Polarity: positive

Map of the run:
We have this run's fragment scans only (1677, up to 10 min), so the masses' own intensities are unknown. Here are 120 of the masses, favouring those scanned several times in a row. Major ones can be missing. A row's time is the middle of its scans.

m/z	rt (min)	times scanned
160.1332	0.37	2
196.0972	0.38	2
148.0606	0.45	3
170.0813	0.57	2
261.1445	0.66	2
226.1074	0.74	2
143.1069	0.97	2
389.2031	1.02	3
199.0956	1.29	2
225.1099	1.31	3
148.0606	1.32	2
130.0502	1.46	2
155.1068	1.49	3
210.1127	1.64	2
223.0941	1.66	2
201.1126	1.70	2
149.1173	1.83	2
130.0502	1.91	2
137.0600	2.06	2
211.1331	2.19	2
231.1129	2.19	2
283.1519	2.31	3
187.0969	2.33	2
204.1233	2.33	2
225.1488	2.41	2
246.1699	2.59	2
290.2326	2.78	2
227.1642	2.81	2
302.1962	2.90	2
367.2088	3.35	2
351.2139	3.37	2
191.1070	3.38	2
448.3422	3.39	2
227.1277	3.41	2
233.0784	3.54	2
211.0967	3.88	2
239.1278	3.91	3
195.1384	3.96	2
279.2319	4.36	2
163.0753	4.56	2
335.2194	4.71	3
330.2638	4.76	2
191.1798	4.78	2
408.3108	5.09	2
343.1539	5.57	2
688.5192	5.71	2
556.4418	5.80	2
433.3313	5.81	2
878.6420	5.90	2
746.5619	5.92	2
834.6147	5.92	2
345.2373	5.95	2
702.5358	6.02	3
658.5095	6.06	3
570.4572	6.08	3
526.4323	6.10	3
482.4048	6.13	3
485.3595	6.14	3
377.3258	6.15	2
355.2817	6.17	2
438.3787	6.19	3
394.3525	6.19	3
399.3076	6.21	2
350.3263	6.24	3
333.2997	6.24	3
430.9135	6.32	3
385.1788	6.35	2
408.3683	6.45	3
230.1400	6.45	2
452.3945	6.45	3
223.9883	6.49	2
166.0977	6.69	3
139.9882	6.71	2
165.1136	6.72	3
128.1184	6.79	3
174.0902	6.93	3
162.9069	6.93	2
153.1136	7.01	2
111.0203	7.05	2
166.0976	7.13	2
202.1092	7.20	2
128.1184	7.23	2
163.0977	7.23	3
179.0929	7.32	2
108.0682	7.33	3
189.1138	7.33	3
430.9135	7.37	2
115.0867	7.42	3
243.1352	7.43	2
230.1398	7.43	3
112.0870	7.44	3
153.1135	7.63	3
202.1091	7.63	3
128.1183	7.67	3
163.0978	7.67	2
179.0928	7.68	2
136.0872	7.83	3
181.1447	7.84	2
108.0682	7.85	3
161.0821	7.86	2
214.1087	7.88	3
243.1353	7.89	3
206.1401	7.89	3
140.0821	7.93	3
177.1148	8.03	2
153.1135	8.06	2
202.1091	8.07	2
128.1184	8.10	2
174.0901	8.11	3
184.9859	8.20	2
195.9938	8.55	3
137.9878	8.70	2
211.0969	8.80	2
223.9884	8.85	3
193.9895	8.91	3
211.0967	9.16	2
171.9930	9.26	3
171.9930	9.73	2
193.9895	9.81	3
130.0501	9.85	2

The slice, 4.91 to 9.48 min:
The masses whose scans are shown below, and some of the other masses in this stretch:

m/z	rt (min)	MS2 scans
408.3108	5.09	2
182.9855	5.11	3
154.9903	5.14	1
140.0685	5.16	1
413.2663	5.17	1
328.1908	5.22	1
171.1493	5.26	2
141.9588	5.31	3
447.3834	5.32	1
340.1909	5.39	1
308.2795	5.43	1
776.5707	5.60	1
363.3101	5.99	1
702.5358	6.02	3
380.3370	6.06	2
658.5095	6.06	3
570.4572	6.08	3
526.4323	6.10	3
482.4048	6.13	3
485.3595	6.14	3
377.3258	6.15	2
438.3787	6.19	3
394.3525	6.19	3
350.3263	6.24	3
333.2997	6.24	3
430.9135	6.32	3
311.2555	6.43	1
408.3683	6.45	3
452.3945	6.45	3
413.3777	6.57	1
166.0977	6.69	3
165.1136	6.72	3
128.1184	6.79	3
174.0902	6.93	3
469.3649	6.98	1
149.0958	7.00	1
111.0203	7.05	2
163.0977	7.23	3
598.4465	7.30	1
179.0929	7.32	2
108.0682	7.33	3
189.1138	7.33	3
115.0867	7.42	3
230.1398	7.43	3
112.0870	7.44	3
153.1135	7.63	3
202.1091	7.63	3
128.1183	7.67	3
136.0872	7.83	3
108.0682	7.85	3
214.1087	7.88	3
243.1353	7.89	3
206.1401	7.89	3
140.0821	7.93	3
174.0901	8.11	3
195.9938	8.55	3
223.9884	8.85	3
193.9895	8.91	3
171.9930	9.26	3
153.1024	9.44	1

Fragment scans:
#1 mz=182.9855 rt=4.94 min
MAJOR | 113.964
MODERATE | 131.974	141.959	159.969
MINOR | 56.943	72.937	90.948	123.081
Likely inorganic or metal-containing ion. Confidence 0.80.

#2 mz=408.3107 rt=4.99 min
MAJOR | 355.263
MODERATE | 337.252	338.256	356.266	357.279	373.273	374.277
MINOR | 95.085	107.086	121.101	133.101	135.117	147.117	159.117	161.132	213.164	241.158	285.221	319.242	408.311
[M+NH4]+ of C24H38O4; a weak lead is 7alpha-hydroxy-3-oxo-5beta-cholan-24-oate, CC(CCC(=O)O)C1CCC2C3C(O)CC4CC(=O)CCC4(C)C3CCC12C or something close to it. Confidence 0.69. Likely class: Steroids and steroid derivatives.
Fragment ions:
- 135.117 = C10H15+
- 159.117 = C12H15+
- 213.164 = C16H21+
- 319.242 = C24H31+
- 337.252 = C24H33O+
- 355.263 = C24H35O2+
- 373.273 = C24H37O3+
- 408.311 = precursor
Chance of each structure for C24H38O4 [M+NH4]+:
- 7alpha-hydroxy-3-oxo-5beta-cholan-24-oate, CC(CCC(=O)O)C1CCC2C3C(O)CC4CC(=O)CCC4(C)C3CCC12C (0.42)
- 12alpha-hydroxy-3-oxo-5beta-cholan-24-oate, CC(CCC(=O)O)C1CCC2C3CCC4CC(=O)CCC4(C)C3CC(O)C12C (0.24)
- 3beta-Hydroxy-11-oxo-5beta-cholan-24-oic Acid, CC(CCC(=O)O)C1CCC2C3CCC4CC(O)CCC4(C)C3C(=O)CC12C (0.06)
- CC(CCC(=O)O)C1CCC2C3CC(=O)C4CC(O)CCC4(C)C3CCC12C (0.05)
- none of these (0.23)

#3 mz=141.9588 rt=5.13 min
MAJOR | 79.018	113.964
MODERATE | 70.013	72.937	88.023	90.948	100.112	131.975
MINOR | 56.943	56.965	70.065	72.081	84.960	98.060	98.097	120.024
Reads as iron adduct ion (FeC3H4NO2+). A better scan would help confirm this. Confidence 0.95.

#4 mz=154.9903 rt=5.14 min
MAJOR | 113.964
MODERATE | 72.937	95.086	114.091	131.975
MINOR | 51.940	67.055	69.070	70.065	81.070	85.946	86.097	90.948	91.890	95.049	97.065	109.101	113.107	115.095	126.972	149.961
Reads as iron adduct ion (FeC4H7N2O+). Confidence 0.96.

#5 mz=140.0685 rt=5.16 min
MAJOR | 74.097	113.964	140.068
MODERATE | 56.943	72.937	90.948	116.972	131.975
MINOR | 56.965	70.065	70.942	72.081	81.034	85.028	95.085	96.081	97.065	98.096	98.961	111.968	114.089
Fragments with one fitting formula: 70.065 C4H8N+.

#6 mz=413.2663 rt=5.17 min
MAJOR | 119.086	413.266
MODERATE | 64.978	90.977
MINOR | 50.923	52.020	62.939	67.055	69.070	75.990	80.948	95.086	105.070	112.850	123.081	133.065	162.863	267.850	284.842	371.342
Appears at about the same time as scan 2, and the two masses fit one molecule, C24H38O4, as [M+NH4]+ there and [M+Na]+ here. [M+Na]+ of C24H38O4; a weak lead is 7alpha-hydroxy-3-oxo-5beta-cholan-24-oate, CC(CCC(=O)O)C1CCC2C3C(O)CC4CC(=O)CCC4(C)C3CCC12C or something close to it. A better scan would help confirm this. Confidence 0.53.
Fragment ions:
- 67.055 = C5H7+
- 69.070 = C5H9+
- 95.086 = C7H11+
- 105.070 = C8H9+
- 119.086 = C9H11+
- 123.081 = C8H11O+
- 133.065 = C9H9O+
- 413.266 = precursor
Chance of each structure for C24H38O4 [M+Na]+:
- 7alpha-hydroxy-3-oxo-5beta-cholan-24-oate, CC(CCC(=O)O)C1CCC2C3C(O)CC4CC(=O)CCC4(C)C3CCC12C (0.19)
- CC(CCC(=O)O)C1CCC2C3CC(=O)C4CC(O)CCC4(C)C3CCC12C (0.12)
- Apocholic acid, CC(CCC(=O)O)C1CCC2=C3CCC4CC(O)CCC4(C)C3CC(O)C21C (0.10)
- 3beta-Hydroxy-11-oxo-5beta-cholan-24-oic Acid, CC(CCC(=O)O)C1CCC2C3CCC4CC(O)CCC4(C)C3C(=O)CC12C (0.05)
- none of these (0.54)

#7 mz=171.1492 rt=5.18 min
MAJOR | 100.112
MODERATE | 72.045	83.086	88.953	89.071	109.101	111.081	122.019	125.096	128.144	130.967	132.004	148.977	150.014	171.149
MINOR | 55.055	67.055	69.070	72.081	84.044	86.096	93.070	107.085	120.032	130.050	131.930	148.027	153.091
C9H19N2O+; most likely C9H18N2O as [M+H]+. No structure assigned. Confidence 0.83.
Fragment ions:
- 55.055 = C4H7+
- 67.055 = C5H7+
- 69.070 = C5H9+
- 72.045 = C3H6NO+
- 72.081 = C4H10N+
- 83.086 = C6H11+
- 84.044 = C4H6NO+
- 86.096 = C5H12N+
- 89.071 = C3H9N2O+
- 93.070 = C7H9+
- 100.112 = C6H14N+
- 107.085 = C8H11+
- 109.101 = C8H13+
- 111.081 = C7H11O+
- 125.096 = C8H13O+
- 128.144 = C8H18N+
- 171.149 = precursor

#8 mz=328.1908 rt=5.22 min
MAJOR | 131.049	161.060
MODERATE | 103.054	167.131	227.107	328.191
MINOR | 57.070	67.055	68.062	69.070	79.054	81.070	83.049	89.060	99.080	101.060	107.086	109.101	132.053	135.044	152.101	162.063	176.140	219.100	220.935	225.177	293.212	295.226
The ion is C20H26NO3+. Confidence 1.00. Likely class: Benzodioxoles.
Fragment ions:
- 57.070 = C4H9+
- 67.055 = C5H7+
- 79.054 = C6H7+
- 81.070 = C6H9+
- 103.054 = C8H7+
- 107.086 = C8H11+
- 131.049 = C9H7O+
- 135.044 = C8H7O2+
- 161.060 = C10H9O2+
- 227.107 = C15H15O2+
- 328.191 = precursor

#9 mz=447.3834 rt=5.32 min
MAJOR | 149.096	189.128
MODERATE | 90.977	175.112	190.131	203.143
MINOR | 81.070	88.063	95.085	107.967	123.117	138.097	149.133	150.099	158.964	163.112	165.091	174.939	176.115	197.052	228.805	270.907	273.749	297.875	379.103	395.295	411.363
C29H51O3+; most likely C29H50O3 as [M+H]+. No structure assigned. Confidence 0.94. Likely class: Prenol lipids.
Fragment ions:
- 95.085 = C7H11+
- 123.117 = C9H15+
- 149.096 = C10H13O+
- 149.133 = C11H17+
- 163.112 = C11H15O+
- 165.091 = C10H13O2+
- 175.112 = C12H15O+
- 189.128 = C13H17O+
- 203.143 = C14H19O+
- 411.363 = C29H47O+
Chance of each structure for C29H50O3 [M+H]+:
- 13-hydroxy-alpha-tocopherol, Cc1c(C)c2c(c(C)c1O)CCC(C)(CCCC(C)CCCC(C)CCCC(C)CO)O2 (0.07)
- Cc1c(C)c2c(c(C)c1O)CCC(C)(CCCC(C)CCCC(C)CCCC(C)(C)O)O2 (0.05)
- Tocopherylquinone, CC1=C(C)C(=O)C(CCC(C)(O)CCCC(C)CCCC(C)CCCC(C)C)=C(C)C1=O (0.03)
- none of these (0.85)

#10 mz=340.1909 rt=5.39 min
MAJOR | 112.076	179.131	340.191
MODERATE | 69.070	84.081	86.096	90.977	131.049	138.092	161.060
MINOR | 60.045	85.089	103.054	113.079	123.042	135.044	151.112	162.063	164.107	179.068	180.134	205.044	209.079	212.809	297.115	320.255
The ion is C21H26NO3+. Confidence 0.99. Likely class: Benzodioxoles.
Fragment ions:
- 60.045 = C2H6NO+
- 69.070 = C5H9+
- 84.081 = C5H10N+
- 86.096 = C5H12N+
- 103.054 = C8H7+
- 112.076 = C6H10NO+
- 131.049 = C9H7O+
- 135.044 = C8H7O2+
- 138.092 = C8H12NO+
- 161.060 = C10H9O2+
- 164.107 = C10H14NO+
- 179.131 = C11H17NO+•
- 340.191 = precursor

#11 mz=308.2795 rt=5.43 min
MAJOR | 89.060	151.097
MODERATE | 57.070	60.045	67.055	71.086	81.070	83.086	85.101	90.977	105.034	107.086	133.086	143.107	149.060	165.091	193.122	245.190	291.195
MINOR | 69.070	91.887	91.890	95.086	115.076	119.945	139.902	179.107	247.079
C16H38NO4+; most likely C16H34O4 as [M+NH4]+. No structure assigned. Confidence 0.96. Likely class: Organooxygen compounds.
Fragment ions:
- 57.070 = C4H9+
- 67.055 = C5H7+
- 69.070 = C5H9+
- 71.086 = C5H11+
- 81.070 = C6H9+
- 83.086 = C6H11+
- 85.101 = C6H13+
- 95.086 = C7H11+
- 107.086 = C8H11+
- 115.076 = C6H11O2+
- 143.107 = C8H15O2+
- 151.097 = C6H15O4+
Chance of each structure for C16H34O4 [M+NH4]+:
- 2-[2-(2-decoxyethoxy)ethoxy]ethanol, CCCCCCCCCCOCCOCCOCCO (0.24)
- 2-[2-[2-(8-methylnonoxy)ethoxy]ethoxy]ethanol, CC(C)CCCCCCCOCCOCCOCCO (0.03)
- none of these (0.73)

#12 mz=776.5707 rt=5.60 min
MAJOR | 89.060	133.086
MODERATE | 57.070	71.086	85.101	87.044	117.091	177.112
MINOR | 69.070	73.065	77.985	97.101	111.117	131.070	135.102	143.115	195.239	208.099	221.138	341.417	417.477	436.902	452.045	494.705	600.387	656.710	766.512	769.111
C38H82NO14+; most likely C38H78O14 as [M+NH4]+. No structure assigned. Confidence 0.91. Likely class: Organooxygen compounds.
Fragment ions:
- 57.070 = C4H9+
- 69.070 = C5H9+
- 71.086 = C5H11+
- 73.065 = C4H9O+
- 85.101 = C6H13+
- 87.044 = C4H7O2+
- 89.060 = C4H9O2+
- 97.101 = C7H13+
- 111.117 = C8H15+
- 117.091 = C6H13O2+
- 131.070 = C6H11O3+
- 133.086 = C6H13O3+
- 177.112 = C8H17O4+
- 221.138 = C10H21O5+
Chance of each structure for C38H78O14 [M+NH4]+:
- CCCCCCCCCCCCOCCOCCOCCOCCOCCOCCOCCOCCOCCOCCOCCOCCOCCO (0.47)
- none of these (0.53)

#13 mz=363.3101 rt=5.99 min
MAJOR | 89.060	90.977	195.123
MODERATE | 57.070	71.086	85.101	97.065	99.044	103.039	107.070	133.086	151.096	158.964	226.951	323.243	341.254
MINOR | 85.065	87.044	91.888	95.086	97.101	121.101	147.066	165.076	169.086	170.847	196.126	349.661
C20H43O5+; most likely C20H42O5 as [M+H]+. No structure assigned. Confidence 0.94. Likely class: Organooxygen compounds.
Fragment ions:
- 57.070 = C4H9+
- 71.086 = C5H11+
- 85.065 = C5H9O+
- 85.101 = C6H13+
- 87.044 = C4H7O2+
- 95.086 = C7H11+
- 97.065 = C6H9O+
- 97.101 = C7H13+
- 99.044 = C5H7O2+
- 103.039 = C4H7O3+
- 107.070 = C4H11O3+
- 121.101 = C9H13+
- 147.066 = C6H11O4+
- 151.096 = C6H15O4+
- 165.076 = C6H13O5+
- 195.123 = C8H19O5+

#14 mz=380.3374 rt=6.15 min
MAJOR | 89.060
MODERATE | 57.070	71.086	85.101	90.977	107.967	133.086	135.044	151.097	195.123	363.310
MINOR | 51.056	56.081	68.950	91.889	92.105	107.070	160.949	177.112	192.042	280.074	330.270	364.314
Comes out with scan 13, and the two masses fit one molecule, C20H42O5, as [M+H]+ there and [M+NH4]+ here. [M+NH4]+ of C20H42O5; probably 3,6,9,12-Tetraoxatetracosan-1-ol, CCCCCCCCCCCCOCCOCCOCCOCCO or a near isomer. Confidence 0.77. Likely class: Organooxygen compounds.
Fragment ions:
- 57.070 = C4H9+
- 71.086 = C5H11+
- 85.101 = C6H13+
- 107.070 = C4H11O3+
- 151.097 = C6H15O4+
- 195.123 = C8H19O5+
- 363.310 = C20H43O5+

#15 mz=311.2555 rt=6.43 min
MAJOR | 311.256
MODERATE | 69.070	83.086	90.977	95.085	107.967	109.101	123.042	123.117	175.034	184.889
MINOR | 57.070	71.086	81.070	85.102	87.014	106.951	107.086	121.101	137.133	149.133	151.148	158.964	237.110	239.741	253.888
C17H36NaO3+; most likely C17H36O3 as [M+Na]+. No structure assigned. Confidence 0.92. Likely class: Organooxygen compounds. This ion alone may not settle the call.
Fragment ions:
- 57.070 = C4H9+
- 69.070 = C5H9+
- 71.086 = C5H11+
- 81.070 = C6H9+
- 83.086 = C6H11+
- 85.102 = C6H13+
- 95.085 = C7H11+
- 107.086 = C8H11+
- 109.101 = C8H13+
- 121.101 = C9H13+
- 123.117 = C9H15+
- 137.133 = C10H17+
- 149.133 = C11H17+
- 151.148 = C11H19+
- 311.256 = precursor

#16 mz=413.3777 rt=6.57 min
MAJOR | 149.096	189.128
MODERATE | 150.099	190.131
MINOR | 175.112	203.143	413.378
The ion is C29H49O+. Confidence 1.00. Likely class: Prenol lipids.
Fragment ions:
- 149.096 = C10H13O+
- 175.112 = C12H15O+
- 189.128 = C13H17O+
- 203.143 = C14H19O+
- 413.378 = precursor

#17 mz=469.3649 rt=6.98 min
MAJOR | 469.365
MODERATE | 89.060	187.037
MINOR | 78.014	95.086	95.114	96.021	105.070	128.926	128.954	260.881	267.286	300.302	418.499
Ion formula probably C29H50NaO3+. This ion alone may not settle the call. Confidence 0.75.
Fragment ions:
- 95.086 = C7H11+
- 96.021 = C5H4O2+•
- 105.070 = C8H9+
- 187.037 = C9H8NaO3+
- 469.365 = precursor

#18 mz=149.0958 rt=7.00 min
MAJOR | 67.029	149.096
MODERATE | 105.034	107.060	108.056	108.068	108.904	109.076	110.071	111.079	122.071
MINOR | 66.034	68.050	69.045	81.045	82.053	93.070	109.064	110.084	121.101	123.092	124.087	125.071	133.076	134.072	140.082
Ion formula probably C10H13O+. May be an in-source fragment.

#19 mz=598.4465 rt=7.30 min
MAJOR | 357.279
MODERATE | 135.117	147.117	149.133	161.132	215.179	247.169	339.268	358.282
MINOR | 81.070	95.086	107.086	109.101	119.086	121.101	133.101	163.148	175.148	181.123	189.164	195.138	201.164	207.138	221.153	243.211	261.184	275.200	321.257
C37H60NO5+; most likely C37H56O5 as [M+NH4]+. No structure assigned. Confidence 0.75.
Fragment ions:
- 81.070 = C6H9+
- 95.086 = C7H11+
- 107.086 = C8H11+
- 109.101 = C8H13+
- 119.086 = C9H11+
- 121.101 = C9H13+
- 133.101 = C10H13+
- 135.117 = C10H15+
- 147.117 = C11H15+
- 149.133 = C11H17+
- 161.132 = C12H17+
- 163.148 = C12H19+
- 175.148 = C13H19+
- 181.123 = C11H17O2+
- 189.164 = C14H21+
- 195.138 = C12H19O2+
- 201.164 = C15H21+
- 207.138 = C13H19O2+
- 215.179 = C16H23+
- 221.153 = C14H21O2+
- 243.211 = C18H27+
- 247.169 = C16H23O2+
- 261.184 = C17H25O2+
- 275.200 = C18H27O2+
- 321.257 = C24H33+
- 339.268 = C24H35O+
- 357.279 = C24H37O2+

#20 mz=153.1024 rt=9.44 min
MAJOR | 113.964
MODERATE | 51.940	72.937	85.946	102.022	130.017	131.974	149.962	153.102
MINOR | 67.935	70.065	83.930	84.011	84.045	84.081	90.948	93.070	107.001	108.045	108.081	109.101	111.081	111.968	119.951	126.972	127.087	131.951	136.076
Ion formula probably C8H13N2O+. This ion alone may not settle the call. Much of the strong signal is not assigned to this ion.

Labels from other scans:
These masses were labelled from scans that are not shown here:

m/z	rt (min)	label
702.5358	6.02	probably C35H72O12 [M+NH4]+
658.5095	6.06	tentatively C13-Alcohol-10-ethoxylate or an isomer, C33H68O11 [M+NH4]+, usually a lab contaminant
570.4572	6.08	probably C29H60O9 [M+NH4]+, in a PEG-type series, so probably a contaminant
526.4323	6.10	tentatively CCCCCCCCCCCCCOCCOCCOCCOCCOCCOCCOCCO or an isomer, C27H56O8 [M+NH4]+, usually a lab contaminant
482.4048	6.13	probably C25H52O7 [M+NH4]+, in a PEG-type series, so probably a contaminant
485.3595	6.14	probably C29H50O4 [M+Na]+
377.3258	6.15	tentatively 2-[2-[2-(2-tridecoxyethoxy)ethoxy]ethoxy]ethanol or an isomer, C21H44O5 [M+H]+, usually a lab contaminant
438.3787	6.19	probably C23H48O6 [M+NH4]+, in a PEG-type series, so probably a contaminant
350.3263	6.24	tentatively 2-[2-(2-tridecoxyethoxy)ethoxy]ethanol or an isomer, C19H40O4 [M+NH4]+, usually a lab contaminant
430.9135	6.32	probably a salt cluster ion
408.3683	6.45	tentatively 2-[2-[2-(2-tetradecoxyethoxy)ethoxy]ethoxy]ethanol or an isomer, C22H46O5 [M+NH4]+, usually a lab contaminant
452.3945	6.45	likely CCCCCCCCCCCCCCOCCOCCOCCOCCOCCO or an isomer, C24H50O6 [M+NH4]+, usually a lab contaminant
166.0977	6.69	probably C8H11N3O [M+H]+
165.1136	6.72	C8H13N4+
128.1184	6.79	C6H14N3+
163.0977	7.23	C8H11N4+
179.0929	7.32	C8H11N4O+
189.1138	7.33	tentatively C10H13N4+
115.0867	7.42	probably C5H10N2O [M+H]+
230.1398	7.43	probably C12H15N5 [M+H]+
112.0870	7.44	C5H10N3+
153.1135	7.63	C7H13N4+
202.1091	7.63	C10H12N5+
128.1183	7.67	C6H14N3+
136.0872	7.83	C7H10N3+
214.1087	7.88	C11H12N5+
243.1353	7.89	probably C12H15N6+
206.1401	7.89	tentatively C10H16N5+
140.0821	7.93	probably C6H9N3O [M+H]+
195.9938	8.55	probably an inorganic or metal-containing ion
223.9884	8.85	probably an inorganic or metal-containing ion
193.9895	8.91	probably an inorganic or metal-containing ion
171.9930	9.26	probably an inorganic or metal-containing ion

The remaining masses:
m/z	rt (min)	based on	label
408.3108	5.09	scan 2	tentatively 7alpha-hydroxy-3-oxo-5beta-cholan-24-oate or an isomer, C24H38O4 [M+NH4]+
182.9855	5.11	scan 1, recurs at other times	probably an inorganic or metal-containing ion (perhaps background, or a peak's tail)
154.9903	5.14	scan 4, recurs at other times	probably an iron adduct ion (perhaps background, or a peak's tail)
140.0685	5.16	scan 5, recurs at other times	unknown (perhaps background, or a peak's tail)
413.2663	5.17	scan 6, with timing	probably [M+Na]+ of the molecule that gives 408.3108 (tentatively 7alpha-hydroxy-3-oxo-5beta-cholan-24-oate or an isomer)
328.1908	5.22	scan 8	C20H26NO3+
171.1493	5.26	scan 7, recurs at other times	probably C9H18N2O [M+H]+ (perhaps background, or a peak's tail)
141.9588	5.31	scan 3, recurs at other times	probably an iron adduct ion (perhaps background, or a peak's tail)
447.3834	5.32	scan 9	probably C29H50O3 [M+H]+
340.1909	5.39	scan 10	C21H26NO3+
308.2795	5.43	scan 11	probably C16H34O4 [M+NH4]+
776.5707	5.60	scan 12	probably C38H78O14 [M+NH4]+, in a PEG-type series, so probably a contaminant
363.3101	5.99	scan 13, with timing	probably [M+H]+ of the molecule that gives 380.3370 (likely 3,6,9,12-Tetraoxatetracosan-1-ol or an isomer), usually a lab contaminant
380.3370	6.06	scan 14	likely 3,6,9,12-Tetraoxatetracosan-1-ol or an isomer, C20H42O5 [M+NH4]+, usually a lab contaminant
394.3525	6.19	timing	probably [M+NH4]+ of the molecule that gives 377.3258 (C21H44O5), usually a lab contaminant
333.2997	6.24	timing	probably [M+H]+ of the molecule that gives 350.3263 (tentatively 2-[2-(2-tridecoxyethoxy)ethoxy]ethanol or an isomer), usually a lab contaminant
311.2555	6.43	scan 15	probably C17H36O3 [M+Na]+
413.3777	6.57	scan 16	C29H49O+
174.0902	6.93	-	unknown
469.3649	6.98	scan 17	tentatively C29H50NaO3+
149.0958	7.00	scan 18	tentatively C10H13O+
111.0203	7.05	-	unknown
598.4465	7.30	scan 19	probably C37H56O5 [M+NH4]+
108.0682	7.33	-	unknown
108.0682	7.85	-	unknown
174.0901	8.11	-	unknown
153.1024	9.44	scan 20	tentatively C8H13N2O+ (the spectrum may be mixed)

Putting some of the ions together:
- At 5.09 min, 2 masses probably come from one molecule, tentatively 7alpha-hydroxy-3-oxo-5beta-cholan-24-oate or an isomer (C24H38O4): 408.3108 [M+NH4]+ and 413.2663 [M+Na]+.
- At 6.06 min, 2 masses probably come from one molecule, likely 3,6,9,12-Tetraoxatetracosan-1-ol or an isomer (C20H42O5), usually a lab contaminant: 380.3370 [M+NH4]+ and 363.3101 [M+H]+.
- At 6.15 min, 2 masses probably come from one molecule, tentatively 2-[2-[2-(2-tridecoxyethoxy)ethoxy]ethoxy]ethanol or an isomer (C21H44O5), usually a lab contaminant: 377.3258 [M+H]+ and 394.3525 [M+NH4]+.
- At 6.24 min, 2 masses probably come from one molecule, tentatively 2-[2-(2-tridecoxyethoxy)ethoxy]ethanol or an isomer (C19H40O4), usually a lab contaminant: 350.3263 [M+NH4]+ and 333.2997 [M+H]+.